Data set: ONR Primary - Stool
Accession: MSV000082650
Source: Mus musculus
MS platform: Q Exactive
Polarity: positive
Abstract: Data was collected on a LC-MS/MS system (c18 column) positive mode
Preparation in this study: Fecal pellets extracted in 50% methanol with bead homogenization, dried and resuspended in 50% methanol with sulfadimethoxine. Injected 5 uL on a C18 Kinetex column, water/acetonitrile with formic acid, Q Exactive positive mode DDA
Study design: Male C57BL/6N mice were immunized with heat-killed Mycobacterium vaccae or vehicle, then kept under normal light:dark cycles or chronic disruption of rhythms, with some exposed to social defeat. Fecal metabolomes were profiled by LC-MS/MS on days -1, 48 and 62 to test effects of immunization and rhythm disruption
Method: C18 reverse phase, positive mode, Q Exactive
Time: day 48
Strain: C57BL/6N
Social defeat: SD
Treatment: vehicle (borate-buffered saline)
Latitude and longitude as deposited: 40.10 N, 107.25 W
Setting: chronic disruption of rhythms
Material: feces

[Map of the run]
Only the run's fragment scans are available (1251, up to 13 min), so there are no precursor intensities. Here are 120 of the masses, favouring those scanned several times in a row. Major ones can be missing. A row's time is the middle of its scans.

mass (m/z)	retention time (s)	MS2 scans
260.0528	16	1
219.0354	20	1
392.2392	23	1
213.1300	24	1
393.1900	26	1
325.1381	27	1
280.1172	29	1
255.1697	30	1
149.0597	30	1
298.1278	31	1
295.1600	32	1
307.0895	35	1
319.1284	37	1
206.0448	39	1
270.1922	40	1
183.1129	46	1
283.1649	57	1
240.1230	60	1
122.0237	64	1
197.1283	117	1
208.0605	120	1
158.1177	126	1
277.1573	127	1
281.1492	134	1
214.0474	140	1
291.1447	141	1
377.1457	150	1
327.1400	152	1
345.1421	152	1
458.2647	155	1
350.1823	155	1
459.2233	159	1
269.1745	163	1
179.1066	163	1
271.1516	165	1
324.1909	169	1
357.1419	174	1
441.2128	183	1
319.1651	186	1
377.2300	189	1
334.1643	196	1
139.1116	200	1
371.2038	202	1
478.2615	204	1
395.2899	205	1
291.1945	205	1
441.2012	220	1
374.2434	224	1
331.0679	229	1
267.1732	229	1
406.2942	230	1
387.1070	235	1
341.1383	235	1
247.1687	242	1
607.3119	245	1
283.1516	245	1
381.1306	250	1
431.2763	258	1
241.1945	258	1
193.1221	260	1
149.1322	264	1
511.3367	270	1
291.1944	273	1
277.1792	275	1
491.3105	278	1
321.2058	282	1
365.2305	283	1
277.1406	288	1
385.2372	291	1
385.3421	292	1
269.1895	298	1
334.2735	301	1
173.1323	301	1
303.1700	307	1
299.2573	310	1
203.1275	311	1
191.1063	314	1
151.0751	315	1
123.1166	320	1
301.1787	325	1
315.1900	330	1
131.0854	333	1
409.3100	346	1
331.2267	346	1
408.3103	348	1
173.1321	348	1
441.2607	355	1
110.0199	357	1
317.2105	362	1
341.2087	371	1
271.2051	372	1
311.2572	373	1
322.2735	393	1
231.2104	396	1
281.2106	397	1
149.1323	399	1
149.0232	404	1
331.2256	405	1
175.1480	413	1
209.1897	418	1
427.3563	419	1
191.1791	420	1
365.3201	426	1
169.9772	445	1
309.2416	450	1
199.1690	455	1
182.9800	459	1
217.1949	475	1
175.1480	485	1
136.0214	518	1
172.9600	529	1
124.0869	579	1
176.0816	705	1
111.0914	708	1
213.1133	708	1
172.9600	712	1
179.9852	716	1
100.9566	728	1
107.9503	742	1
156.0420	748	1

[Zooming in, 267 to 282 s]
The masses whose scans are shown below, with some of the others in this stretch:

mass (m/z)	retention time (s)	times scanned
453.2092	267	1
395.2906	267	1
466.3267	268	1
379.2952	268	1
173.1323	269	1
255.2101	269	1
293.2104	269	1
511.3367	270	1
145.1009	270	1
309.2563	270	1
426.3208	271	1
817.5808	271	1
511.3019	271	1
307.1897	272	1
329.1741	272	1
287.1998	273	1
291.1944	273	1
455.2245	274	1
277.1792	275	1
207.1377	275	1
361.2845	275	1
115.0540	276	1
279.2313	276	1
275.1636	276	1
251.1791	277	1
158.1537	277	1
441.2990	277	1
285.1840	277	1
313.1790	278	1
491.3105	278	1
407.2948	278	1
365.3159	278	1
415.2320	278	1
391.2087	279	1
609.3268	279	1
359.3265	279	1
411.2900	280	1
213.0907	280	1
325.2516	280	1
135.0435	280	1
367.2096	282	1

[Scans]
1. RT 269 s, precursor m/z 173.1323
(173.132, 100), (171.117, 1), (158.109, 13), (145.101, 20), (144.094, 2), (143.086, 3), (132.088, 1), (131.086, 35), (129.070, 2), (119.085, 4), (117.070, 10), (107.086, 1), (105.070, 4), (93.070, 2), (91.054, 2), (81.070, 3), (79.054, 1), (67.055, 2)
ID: Ion formula C13H17+; adduct and structure open. Confidence 1.00.
Peaks:
67.055 C5H7+
81.070 C6H9+ (loss of C7H8)
91.054 C7H7+ (loss of C6H10)
93.070 C7H9+ (loss of C6H8)
105.070 C8H9+ (loss of C5H8)
117.070 C9H9+ (loss of C4H8)
119.085 C9H11+ (loss of C4H6)
129.070 C10H9+ (loss of C3H8)
131.086 C10H11+ (loss of C3H6)
143.086 C11H11+ (loss of C2H6)
145.101 C11H13+ (loss of C2H4)
158.109 C12H14+•
173.132 C13H17+ (precursor)

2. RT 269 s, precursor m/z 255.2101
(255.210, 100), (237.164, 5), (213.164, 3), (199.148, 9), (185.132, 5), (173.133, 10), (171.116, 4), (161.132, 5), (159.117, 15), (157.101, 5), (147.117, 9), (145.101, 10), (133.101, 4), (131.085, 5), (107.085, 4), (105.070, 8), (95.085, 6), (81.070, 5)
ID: Ion formula C19H27+; adduct and structure open. Confidence 1.00.
Chance of each structure for C19H30O2 [M+H-2H2O]+:
CC12C=CCC1C1C(O)CC3CC(O)CCC3(C)C1CC2, p=0.10
other, p=0.90
Peaks:
81.070 C6H9+
95.085 C7H11+
105.070 C8H9+
107.085 C8H11+
131.085 C10H11+
133.101 C10H13+
145.101 C11H13+
147.117 C11H15+
157.101 C12H13+ (loss of C7H14)
159.117 C12H15+ (loss of C7H12)
161.132 C12H17+ (loss of C7H10)
171.116 C13H15+ (loss of C6H12)
173.133 C13H17+ (loss of C6H10)
185.132 C14H17+ (loss of C5H10)
199.148 C15H19+ (loss of C4H8)
213.164 C16H21+ (loss of C3H6)
255.210 C19H27+ (precursor)

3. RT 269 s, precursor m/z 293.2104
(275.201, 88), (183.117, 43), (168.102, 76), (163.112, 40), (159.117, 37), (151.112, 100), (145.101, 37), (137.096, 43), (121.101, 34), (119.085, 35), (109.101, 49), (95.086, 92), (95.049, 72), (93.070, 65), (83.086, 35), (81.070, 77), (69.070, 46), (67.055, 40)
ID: Ion formula C18H29O3+; adduct and structure open. Confidence 1.00.
Peaks:
67.055 C5H7+
69.070 C5H9+
81.070 C6H9+
83.086 C6H11+
93.070 C7H9+
95.049 C6H7O+
95.086 C7H11+
109.101 C8H13+
119.085 C9H11+
121.101 C9H13+
137.096 C9H13O+
145.101 C11H13+
151.112 C10H15O+
159.117 C12H15+
163.112 C11H15O+
275.201 C18H27O2+ (loss of H2O)

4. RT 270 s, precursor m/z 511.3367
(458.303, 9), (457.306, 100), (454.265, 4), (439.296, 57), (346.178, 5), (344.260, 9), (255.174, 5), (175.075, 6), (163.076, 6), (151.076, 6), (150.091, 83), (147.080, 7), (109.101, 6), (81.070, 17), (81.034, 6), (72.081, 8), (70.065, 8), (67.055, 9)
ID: Ion C27H47N2O7+, likely [M+H]+ of C27H46N2O7; structure open. Confidence 0.76.
Peaks:
67.055 C5H7+
70.065 C4H8N+
72.081 C4H10N+
81.034 C5H5O+
81.070 C6H9+
109.101 C8H13+
147.080 C10H11O+
150.091 C9H12NO+
151.076 C9H11O2+
163.076 C10H11O2+
175.075 C11H11O2+
255.174 C18H23O+
344.260 C22H34NO2+
439.296 C27H39N2O3+
457.306 C27H41N2O4+ (loss of 3 H2O)

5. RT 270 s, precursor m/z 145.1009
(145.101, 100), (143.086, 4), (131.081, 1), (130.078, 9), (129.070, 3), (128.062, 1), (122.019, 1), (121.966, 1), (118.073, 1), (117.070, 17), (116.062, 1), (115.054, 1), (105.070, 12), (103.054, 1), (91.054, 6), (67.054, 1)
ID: Ion formula C11H13+; adduct and structure open. Confidence 1.00.
Peaks:
67.054 C5H7+ (loss of C6H6)
91.054 C7H7+ (loss of C4H6)
103.054 C8H7+ (loss of C3H6)
105.070 C8H9+ (loss of C3H4)
115.054 C9H7+ (loss of C2H6)
117.070 C9H9+ (loss of C2H4)
129.070 C10H9+ (loss of CH4)
130.078 C10H10+•
145.101 C11H13+ (precursor)

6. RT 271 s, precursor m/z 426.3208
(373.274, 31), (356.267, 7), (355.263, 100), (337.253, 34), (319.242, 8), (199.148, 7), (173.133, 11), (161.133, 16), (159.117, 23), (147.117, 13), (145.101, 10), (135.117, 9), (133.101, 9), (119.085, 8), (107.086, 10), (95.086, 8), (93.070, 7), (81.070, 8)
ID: [M+NH4]+ of C24H40O5, probably Muricholic acid, CC(CCC(=O)O)C1CCC2C3C(O)C(O)C4CC(O)CCC4(C)C3CCC12C. Confidence 0.73.
Chance of each structure for C24H40O5 [M+NH4]+:
Muricholic acid, CC(CCC(=O)O)C1CCC2C3C(O)C(O)C4CC(O)CCC4(C)C3CCC12C, p=0.73
CC(CCC(=O)O)C1CCC2C3C(O)CC4CC(O)CCC4(C)C3C(O)CC12C, p=0.05
other, p=0.22
Peaks:
81.070 C6H9+
93.070 C7H9+
95.086 C7H11+
107.086 C8H11+
119.085 C9H11+
133.101 C10H13+
135.117 C10H15+
145.101 C11H13+
147.117 C11H15+
159.117 C12H15+
161.133 C12H17+
173.133 C13H17+
199.148 C15H19+
337.253 C24H33O+
355.263 C24H35O2+
373.274 C24H37O3+ (loss of 2 H2O + NH3)

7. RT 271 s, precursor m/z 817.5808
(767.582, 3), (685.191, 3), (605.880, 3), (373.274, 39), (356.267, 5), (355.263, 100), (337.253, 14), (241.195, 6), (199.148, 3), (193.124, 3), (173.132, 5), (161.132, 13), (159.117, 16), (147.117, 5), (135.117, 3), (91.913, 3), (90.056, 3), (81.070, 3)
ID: Appears at about the same time as scan 6, and together they fit one molecule, C24H40O5, as [M+NH4]+ there and [2M+H]+ here. The ion is then C48H81O10+.
Peaks:
147.117 C11H15+
159.117 C12H15+
161.132 C12H17+
173.132 C13H17+
241.195 C18H25+
337.253 C24H33O+
355.263 C24H35O2+
373.274 C24H37O3+

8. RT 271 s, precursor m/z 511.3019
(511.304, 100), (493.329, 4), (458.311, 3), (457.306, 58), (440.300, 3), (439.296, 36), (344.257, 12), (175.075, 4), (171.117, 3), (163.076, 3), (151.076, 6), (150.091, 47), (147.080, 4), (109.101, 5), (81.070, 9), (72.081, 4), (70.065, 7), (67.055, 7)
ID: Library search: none. Formula: undetermined. Small ions: 171.117 C13H15+, 151.076 C9H11O2+, 150.091 C9H12NO+, 109.101 C8H13+, 81.070 C6H9+, 72.081 C4H10N+, 70.065 C4H8N+, 67.055 C5H7+.

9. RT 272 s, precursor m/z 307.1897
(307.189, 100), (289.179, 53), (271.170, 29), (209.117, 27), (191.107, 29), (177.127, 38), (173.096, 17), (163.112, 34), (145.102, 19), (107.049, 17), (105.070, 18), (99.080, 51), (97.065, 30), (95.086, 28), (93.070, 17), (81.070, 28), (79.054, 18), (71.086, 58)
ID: Ion formula C18H27O4+; adduct and structure open. Confidence 1.00.
Peaks:
71.086 C5H11+
79.054 C6H7+
81.070 C6H9+
93.070 C7H9+
95.086 C7H11+
97.065 C6H9O+
99.080 C6H11O+
105.070 C8H9+
107.049 C7H7O+
145.102 C11H13+
163.112 C11H15O+
173.096 C12H13O+
177.127 C12H17O+
191.107 C12H15O2+
209.117 C12H17O3+ (loss of C6H10O)
271.170 C18H23O2+ (loss of 2 H2O)
289.179 C18H25O3+ (loss of H2O)
307.189 C18H27O4+ (precursor)

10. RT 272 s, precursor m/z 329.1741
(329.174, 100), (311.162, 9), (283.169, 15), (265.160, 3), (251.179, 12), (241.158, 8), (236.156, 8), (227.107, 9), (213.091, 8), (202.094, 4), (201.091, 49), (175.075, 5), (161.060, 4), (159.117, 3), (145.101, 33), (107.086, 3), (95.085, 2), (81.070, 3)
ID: Ion formula C20H25O4+; adduct and structure open. Confidence 1.00.
Peaks:
81.070 C6H9+
95.085 C7H11+
107.086 C8H11+
145.101 C11H13+
159.117 C12H15+
161.060 C10H9O2+
175.075 C11H11O2+
201.091 C13H13O2+
213.091 C14H13O2+
227.107 C15H15O2+
236.156 C18H20+•
241.158 C17H21O+ (loss of C3H4O3)
251.179 C19H23+ (loss of CH2O4)
265.160 C19H21O+ (loss of CH2O2 + H2O)
283.169 C19H23O2+ (loss of CH2O2)
329.174 C20H25O4+ (precursor)

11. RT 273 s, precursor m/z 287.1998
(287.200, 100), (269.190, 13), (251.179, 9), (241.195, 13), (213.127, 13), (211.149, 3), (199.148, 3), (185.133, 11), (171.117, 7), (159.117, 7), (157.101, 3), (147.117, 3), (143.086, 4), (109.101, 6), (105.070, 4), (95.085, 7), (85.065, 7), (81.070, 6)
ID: Ion formula C19H27O2+; adduct and structure open. Confidence 0.99.
Peaks:
81.070 C6H9+
85.065 C5H9O+
95.085 C7H11+
105.070 C8H9+
109.101 C8H13+
143.086 C11H11+
147.117 C11H15+
157.101 C12H13+
159.117 C12H15+
171.117 C13H15+
185.133 C14H17+
199.148 C15H19+ (loss of C4H8O2)
211.149 C16H19+ (loss of C3H8O2)
213.127 C15H17O+ (loss of C4H10O)
241.195 C18H25+ (loss of CH2O2)
251.179 C19H23+ (loss of 2 H2O)
269.190 C19H25O+ (loss of H2O)
287.200 C19H27O2+ (precursor)

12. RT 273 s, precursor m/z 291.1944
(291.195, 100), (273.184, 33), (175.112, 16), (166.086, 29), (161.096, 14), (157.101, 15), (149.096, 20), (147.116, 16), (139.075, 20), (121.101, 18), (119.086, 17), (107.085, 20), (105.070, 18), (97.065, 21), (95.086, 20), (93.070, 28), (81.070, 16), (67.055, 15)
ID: Ion formula C18H27O3+; adduct and structure open. Confidence 1.00.
Peaks:
67.055 C5H7+
81.070 C6H9+
93.070 C7H9+
95.086 C7H11+
97.065 C6H9O+
105.070 C8H9+
107.085 C8H11+
119.086 C9H11+
121.101 C9H13+
139.075 C8H11O2+
147.116 C11H15+
149.096 C10H13O+
157.101 C12H13+
161.096 C11H13O+
175.112 C12H15O+
273.184 C18H25O2+ (loss of H2O)
291.195 C18H27O3+ (precursor)

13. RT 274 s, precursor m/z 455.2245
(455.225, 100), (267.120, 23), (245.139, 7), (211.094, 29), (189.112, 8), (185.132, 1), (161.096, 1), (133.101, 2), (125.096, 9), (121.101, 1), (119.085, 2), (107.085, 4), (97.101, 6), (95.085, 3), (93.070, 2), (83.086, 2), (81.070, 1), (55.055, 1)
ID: Tentative composition C21H36NaO9+.
Peaks:
55.055 C4H7+
81.070 C6H9+
83.086 C6H11+
93.070 C7H9+
95.085 C7H11+
97.101 C7H13+
107.085 C8H11+
119.085 C9H11+
121.101 C9H13+
125.096 C8H13O+
133.101 C10H13+
161.096 C11H13O+
189.112 C9H17O4+
211.094 C9H16NaO4+
245.139 C12H21O5+
267.120 C12H20NaO5+
455.225 C21H36NaO9+ (precursor)

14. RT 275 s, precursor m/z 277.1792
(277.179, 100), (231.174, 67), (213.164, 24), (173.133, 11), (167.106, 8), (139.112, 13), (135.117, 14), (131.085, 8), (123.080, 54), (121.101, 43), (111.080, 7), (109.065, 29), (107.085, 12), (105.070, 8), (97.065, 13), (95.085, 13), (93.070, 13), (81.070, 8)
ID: Ion formula C17H25O3+; adduct and structure open. Confidence 1.00.
Chance of each structure for C17H24O3 [M+H]+:
13-Keto-8(14)-Podocarpen-18-oic acid, CC1(C(=O)O)CCCC2(C)C3CCC(=O)C=C3CCC12, p=0.35
other, p=0.65
Peaks:
81.070 C6H9+
93.070 C7H9+
95.085 C7H11+
97.065 C6H9O+
105.070 C8H9+
107.085 C8H11+
109.065 C7H9O+
111.080 C7H11O+
121.101 C9H13+
123.080 C8H11O+
131.085 C10H11+
135.117 C10H15+
139.112 C9H15O+
167.106 C10H15O2+
173.133 C13H17+
213.164 C16H21+ (loss of CH2O2 + H2O)
231.174 C16H23O+ (loss of CH2O2)
277.179 C17H25O3+ (precursor)

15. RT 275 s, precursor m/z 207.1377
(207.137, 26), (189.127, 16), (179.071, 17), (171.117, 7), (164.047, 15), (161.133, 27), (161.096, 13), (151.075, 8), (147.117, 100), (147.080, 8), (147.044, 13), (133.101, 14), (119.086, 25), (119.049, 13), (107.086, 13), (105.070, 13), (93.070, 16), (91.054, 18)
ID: Ion formula C13H19O2+; adduct and structure open. Confidence 1.00.
Peaks:
91.054 C7H7+
93.070 C7H9+
105.070 C8H9+
107.086 C8H11+
119.049 C8H7O+ (loss of C5H12O)
119.086 C9H11+ (loss of C4H8O2)
133.101 C10H13+ (loss of C3H6O2)
147.080 C10H11O+ (loss of C3H8O)
147.117 C11H15+ (loss of C2H4O2)
151.075 C9H11O2+ (loss of C4H8)
161.096 C11H13O+ (loss of C2H6O)
161.133 C12H17+ (loss of CH2O2)
171.117 C13H15+ (loss of 2 H2O)
189.127 C13H17O+ (loss of H2O)
207.137 C13H19O2+ (precursor)

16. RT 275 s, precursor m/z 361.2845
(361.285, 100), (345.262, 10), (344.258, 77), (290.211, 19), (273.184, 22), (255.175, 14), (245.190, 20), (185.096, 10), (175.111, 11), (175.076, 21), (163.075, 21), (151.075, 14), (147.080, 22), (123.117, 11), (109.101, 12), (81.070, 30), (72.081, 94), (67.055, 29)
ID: Ion formula C22H37N2O2+; adduct and structure open. Confidence 0.99.
Peaks:
67.055 C5H7+
72.081 C4H10N+
81.070 C6H9+
109.101 C8H13+
123.117 C9H15+
147.080 C10H11O+
151.075 C9H11O2+
163.075 C10H11O2+
175.076 C11H11O2+
175.111 C12H15O+
185.096 C13H13O+
245.190 C17H25O+
273.184 C18H25O2+ (loss of C4H12N2)
290.211 C18H28NO2+ (loss of C4H9N)
344.258 C22H34NO2+ (loss of NH3)
361.285 C22H37N2O2+ (precursor)

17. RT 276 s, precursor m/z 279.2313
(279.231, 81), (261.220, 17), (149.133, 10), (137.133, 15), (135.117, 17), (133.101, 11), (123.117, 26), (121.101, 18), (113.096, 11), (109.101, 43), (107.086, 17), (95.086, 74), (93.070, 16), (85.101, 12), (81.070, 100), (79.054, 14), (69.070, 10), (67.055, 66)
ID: Ion formula C18H31O2+; adduct and structure open. Confidence 1.00.
Peaks:
67.055 C5H7+
69.070 C5H9+
79.054 C6H7+
81.070 C6H9+
85.101 C6H13+
93.070 C7H9+
95.086 C7H11+
107.086 C8H11+
109.101 C8H13+
113.096 C7H13O+
121.101 C9H13+
123.117 C9H15+
133.101 C10H13+
135.117 C10H15+
137.133 C10H17+
149.133 C11H17+
261.220 C18H29O+ (loss of H2O)
279.231 C18H31O2+ (precursor)

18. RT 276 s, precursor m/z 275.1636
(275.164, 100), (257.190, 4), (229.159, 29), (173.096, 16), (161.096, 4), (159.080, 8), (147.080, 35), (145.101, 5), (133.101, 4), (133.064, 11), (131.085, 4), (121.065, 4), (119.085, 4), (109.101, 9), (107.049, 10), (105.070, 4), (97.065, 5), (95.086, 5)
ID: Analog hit: 7-hydroxy-1,4a-dimethyl-9-oxo-7-propan-2-yl-2,3,4,4b,5,6,10,10a-octahydrophenanthrene-1-carboxylic acid | CC(C)C1(O)C=C2C(=O)CC3C(C)(C(=O)O)CCCC3(C)C2CC1 | [M+H-H2O]+ | delta -42.0470 | -C3H6. That gives C17H23O3+. The link is tentative.
Peaks:
95.086 C7H11+
105.070 C8H9+
107.049 C7H7O+
109.101 C8H13+
119.085 C9H11+
121.065 C8H9O+
131.085 C10H11+
133.064 C9H9O+
133.101 C10H13+
145.101 C11H13+
147.080 C10H11O+
159.080 C11H11O+
161.096 C11H13O+
173.096 C12H13O+
229.159 C16H21O+ (loss of CH2O2)
275.164 C17H23O3+ (precursor)

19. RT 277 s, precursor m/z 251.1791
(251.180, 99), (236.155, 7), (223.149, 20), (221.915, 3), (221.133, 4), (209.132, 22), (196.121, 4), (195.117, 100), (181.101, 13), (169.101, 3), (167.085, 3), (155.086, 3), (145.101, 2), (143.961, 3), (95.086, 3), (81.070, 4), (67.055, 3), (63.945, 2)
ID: Ion formula C19H23+; adduct and structure open. Confidence 0.99.
Peaks:
81.070 C6H9+
181.101 C14H13+ (loss of C5H10)
195.117 C15H15+ (loss of C4H8)
209.132 C16H17+ (loss of C3H6)
251.180 C19H23+ (precursor)

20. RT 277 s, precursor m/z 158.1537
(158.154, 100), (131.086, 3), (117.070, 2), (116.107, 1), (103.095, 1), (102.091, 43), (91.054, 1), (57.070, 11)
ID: Ion C9H20NO+, likely [M+H]+ of C9H19NO; structure open. Confidence 0.98.
Peaks:
57.070 C4H9+
102.091 C5H12NO+ (loss of C4H8)
158.154 C9H20NO+ (precursor)

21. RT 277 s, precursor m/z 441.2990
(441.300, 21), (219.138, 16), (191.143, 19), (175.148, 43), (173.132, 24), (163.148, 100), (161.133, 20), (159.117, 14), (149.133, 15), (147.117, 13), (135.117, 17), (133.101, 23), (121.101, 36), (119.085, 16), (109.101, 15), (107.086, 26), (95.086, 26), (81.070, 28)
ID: Ion C28H41O4+, likely [M+H]+ of C28H40O4; structure open. Confidence 0.82.
Peaks:
81.070 C6H9+
95.086 C7H11+
107.086 C8H11+
109.101 C8H13+
119.085 C9H11+
121.101 C9H13+
133.101 C10H13+
135.117 C10H15+
147.117 C11H15+
149.133 C11H17+
159.117 C12H15+
161.133 C12H17+
163.148 C12H19+
173.132 C13H17+
175.148 C13H19+
191.143 C13H19O+
219.138 C14H19O2+
441.300 C28H41O4+ (precursor)

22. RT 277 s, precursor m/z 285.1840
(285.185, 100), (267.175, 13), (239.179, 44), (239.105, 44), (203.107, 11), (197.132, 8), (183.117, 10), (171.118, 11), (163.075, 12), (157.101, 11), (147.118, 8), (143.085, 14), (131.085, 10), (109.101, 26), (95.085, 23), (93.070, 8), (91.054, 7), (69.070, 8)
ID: Ion formula C19H25O2+; adduct and structure open. Confidence 1.00.
Peaks:
69.070 C5H9+
91.054 C7H7+
93.070 C7H9+
95.085 C7H11+
109.101 C8H13+
131.085 C10H11+
143.085 C11H11+
147.118 C11H15+
157.101 C12H13+
163.075 C10H11O2+
183.117 C14H15+
197.132 C15H17+ (loss of C4H8O2)
203.107 C13H15O2+ (loss of C6H10)
239.179 C18H23+ (loss of CH2O2)
267.175 C19H23O+ (loss of H2O)
285.185 C19H25O2+ (precursor)

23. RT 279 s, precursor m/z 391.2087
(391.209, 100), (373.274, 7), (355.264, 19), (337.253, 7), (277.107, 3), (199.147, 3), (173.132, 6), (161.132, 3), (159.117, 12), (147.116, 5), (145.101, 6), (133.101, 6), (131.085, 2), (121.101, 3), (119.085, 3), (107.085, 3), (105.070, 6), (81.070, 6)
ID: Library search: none. Formula: undetermined. Small ions: 173.132 C13H17+, 161.132 C12H17+, 159.117 C12H15+, 147.116 C11H15+, 145.101 C11H13+, 133.101 C10H13+, 131.085 C10H11+, 121.101 C9H13+, 119.085 C9H11+, 107.085 C8H11+, 105.070 C8H9+, 81.070 C6H9+.

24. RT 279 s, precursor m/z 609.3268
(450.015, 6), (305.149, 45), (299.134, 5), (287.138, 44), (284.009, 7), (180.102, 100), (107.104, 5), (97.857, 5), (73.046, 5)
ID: Ion C33H45N4O7+, likely [M+H]+ of C33H44N4O7; structure open. Confidence 0.70.
Chance of each structure for C33H44N4O7 [M+H]+:
CCC1=C(C)C(Cc2[nH]c(Cc3[nH]c(CC4NC(=O)C(C)=C4CCO)c(C)c3CCC(=O)O)c(CCC(=O)O)c2C)NC1=O, p=0.13
other, p=0.87
Peaks:
180.102 C10H14NO2+
287.138 C16H19N2O3+
299.134 C12H19N4O5+
305.149 C16H21N2O4+

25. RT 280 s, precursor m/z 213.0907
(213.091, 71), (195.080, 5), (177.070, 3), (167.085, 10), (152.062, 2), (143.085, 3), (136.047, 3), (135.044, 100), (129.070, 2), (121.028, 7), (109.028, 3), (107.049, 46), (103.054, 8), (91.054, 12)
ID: Ion formula C14H13O2+; adduct and structure open. Confidence 1.00.
Peaks:
91.054 C7H7+
103.054 C8H7+
107.049 C7H7O+
121.028 C7H5O2+ (loss of C7H8)
135.044 C8H7O2+ (loss of C6H6)
167.085 C13H11+ (loss of CH2O2)
195.080 C14H11O+ (loss of H2O)
213.091 C14H13O2+ (precursor)

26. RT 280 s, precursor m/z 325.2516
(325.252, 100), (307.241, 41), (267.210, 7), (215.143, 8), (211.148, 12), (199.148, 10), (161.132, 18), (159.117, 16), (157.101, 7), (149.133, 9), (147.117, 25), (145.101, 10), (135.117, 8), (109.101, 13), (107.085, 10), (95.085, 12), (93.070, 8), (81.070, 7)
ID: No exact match. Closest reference: pregnenolone, CC(=O)C1CCC2C3CC=C4CC(O)CCC4(C)C3CCC12C ([M+H-H2O]+ 299.2369), shifted by +26.0157 (+C2H2). That gives C23H33O+. Reads as C2H2 more (two carbons and a double bond). The link is tentative.
Peaks:
81.070 C6H9+
93.070 C7H9+
95.085 C7H11+
107.085 C8H11+
109.101 C8H13+
135.117 C10H15+
145.101 C11H13+
147.117 C11H15+
149.133 C11H17+
157.101 C12H13+
159.117 C12H15+
161.132 C12H17+
199.148 C15H19+
211.148 C16H19+
215.143 C15H19O+
267.210 C20H27+ (loss of C3H6O)
307.241 C23H31+ (loss of H2O)
325.252 C23H33O+ (precursor)

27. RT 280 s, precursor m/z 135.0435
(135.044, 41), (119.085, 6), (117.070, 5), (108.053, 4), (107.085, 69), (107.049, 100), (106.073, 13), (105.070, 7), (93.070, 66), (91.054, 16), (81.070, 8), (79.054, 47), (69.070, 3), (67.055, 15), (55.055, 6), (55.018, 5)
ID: Ion formula C8H7O2+; adduct and structure open. May be an in-source fragment. Confidence 1.00.
Peaks:
55.018 C3H3O+ (loss of C5H4O)
79.054 C6H7+ (loss of C2O2)
91.054 C7H7+ (loss of CO2)
107.049 C7H7O+ (loss of CO)
135.044 C8H7O2+ (precursor)

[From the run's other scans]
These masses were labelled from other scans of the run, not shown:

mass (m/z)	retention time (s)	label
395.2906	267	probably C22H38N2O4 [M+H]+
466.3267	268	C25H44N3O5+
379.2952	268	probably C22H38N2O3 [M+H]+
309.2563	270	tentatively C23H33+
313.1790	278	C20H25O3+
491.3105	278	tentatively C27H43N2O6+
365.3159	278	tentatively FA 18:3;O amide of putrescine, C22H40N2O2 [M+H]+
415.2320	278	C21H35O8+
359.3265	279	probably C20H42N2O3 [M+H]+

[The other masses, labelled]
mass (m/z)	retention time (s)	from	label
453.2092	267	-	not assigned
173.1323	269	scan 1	C13H17+
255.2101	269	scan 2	C19H27+
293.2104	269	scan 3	C18H29O3+
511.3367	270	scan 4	probably C27H46N2O7 [M+H]+
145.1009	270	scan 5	C11H13+
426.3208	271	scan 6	likely Muricholic acid, C24H40O5 [M+NH4]+
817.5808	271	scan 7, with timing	probably [2M+H]+ of the molecule that gives 426.3208 (likely Muricholic acid)
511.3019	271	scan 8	not assigned
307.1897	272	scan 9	C18H27O4+
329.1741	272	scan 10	C20H25O4+
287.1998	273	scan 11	C19H27O2+
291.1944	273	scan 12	C18H27O3+
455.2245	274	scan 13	tentatively C21H36NaO9+
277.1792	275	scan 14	C17H25O3+
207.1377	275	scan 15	C13H19O2+
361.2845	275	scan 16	C22H37N2O2+
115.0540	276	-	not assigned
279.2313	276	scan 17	C18H31O2+
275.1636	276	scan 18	C17H23O3+
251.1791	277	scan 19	C19H23+
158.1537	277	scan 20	probably C9H19NO [M+H]+
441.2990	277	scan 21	probably C28H40O4 [M+H]+
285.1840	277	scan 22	C19H25O2+
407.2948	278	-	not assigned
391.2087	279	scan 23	not assigned
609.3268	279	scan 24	probably C33H44N4O7 [M+H]+
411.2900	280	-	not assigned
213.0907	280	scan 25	C14H13O2+
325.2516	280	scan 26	C23H33O+
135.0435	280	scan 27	C8H7O2+
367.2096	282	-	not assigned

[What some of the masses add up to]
- At 271 s, 2 masses probably come from one molecule, likely Muricholic acid (C24H40O5): 426.3208 [M+NH4]+ and 817.5808 [2M+H]+.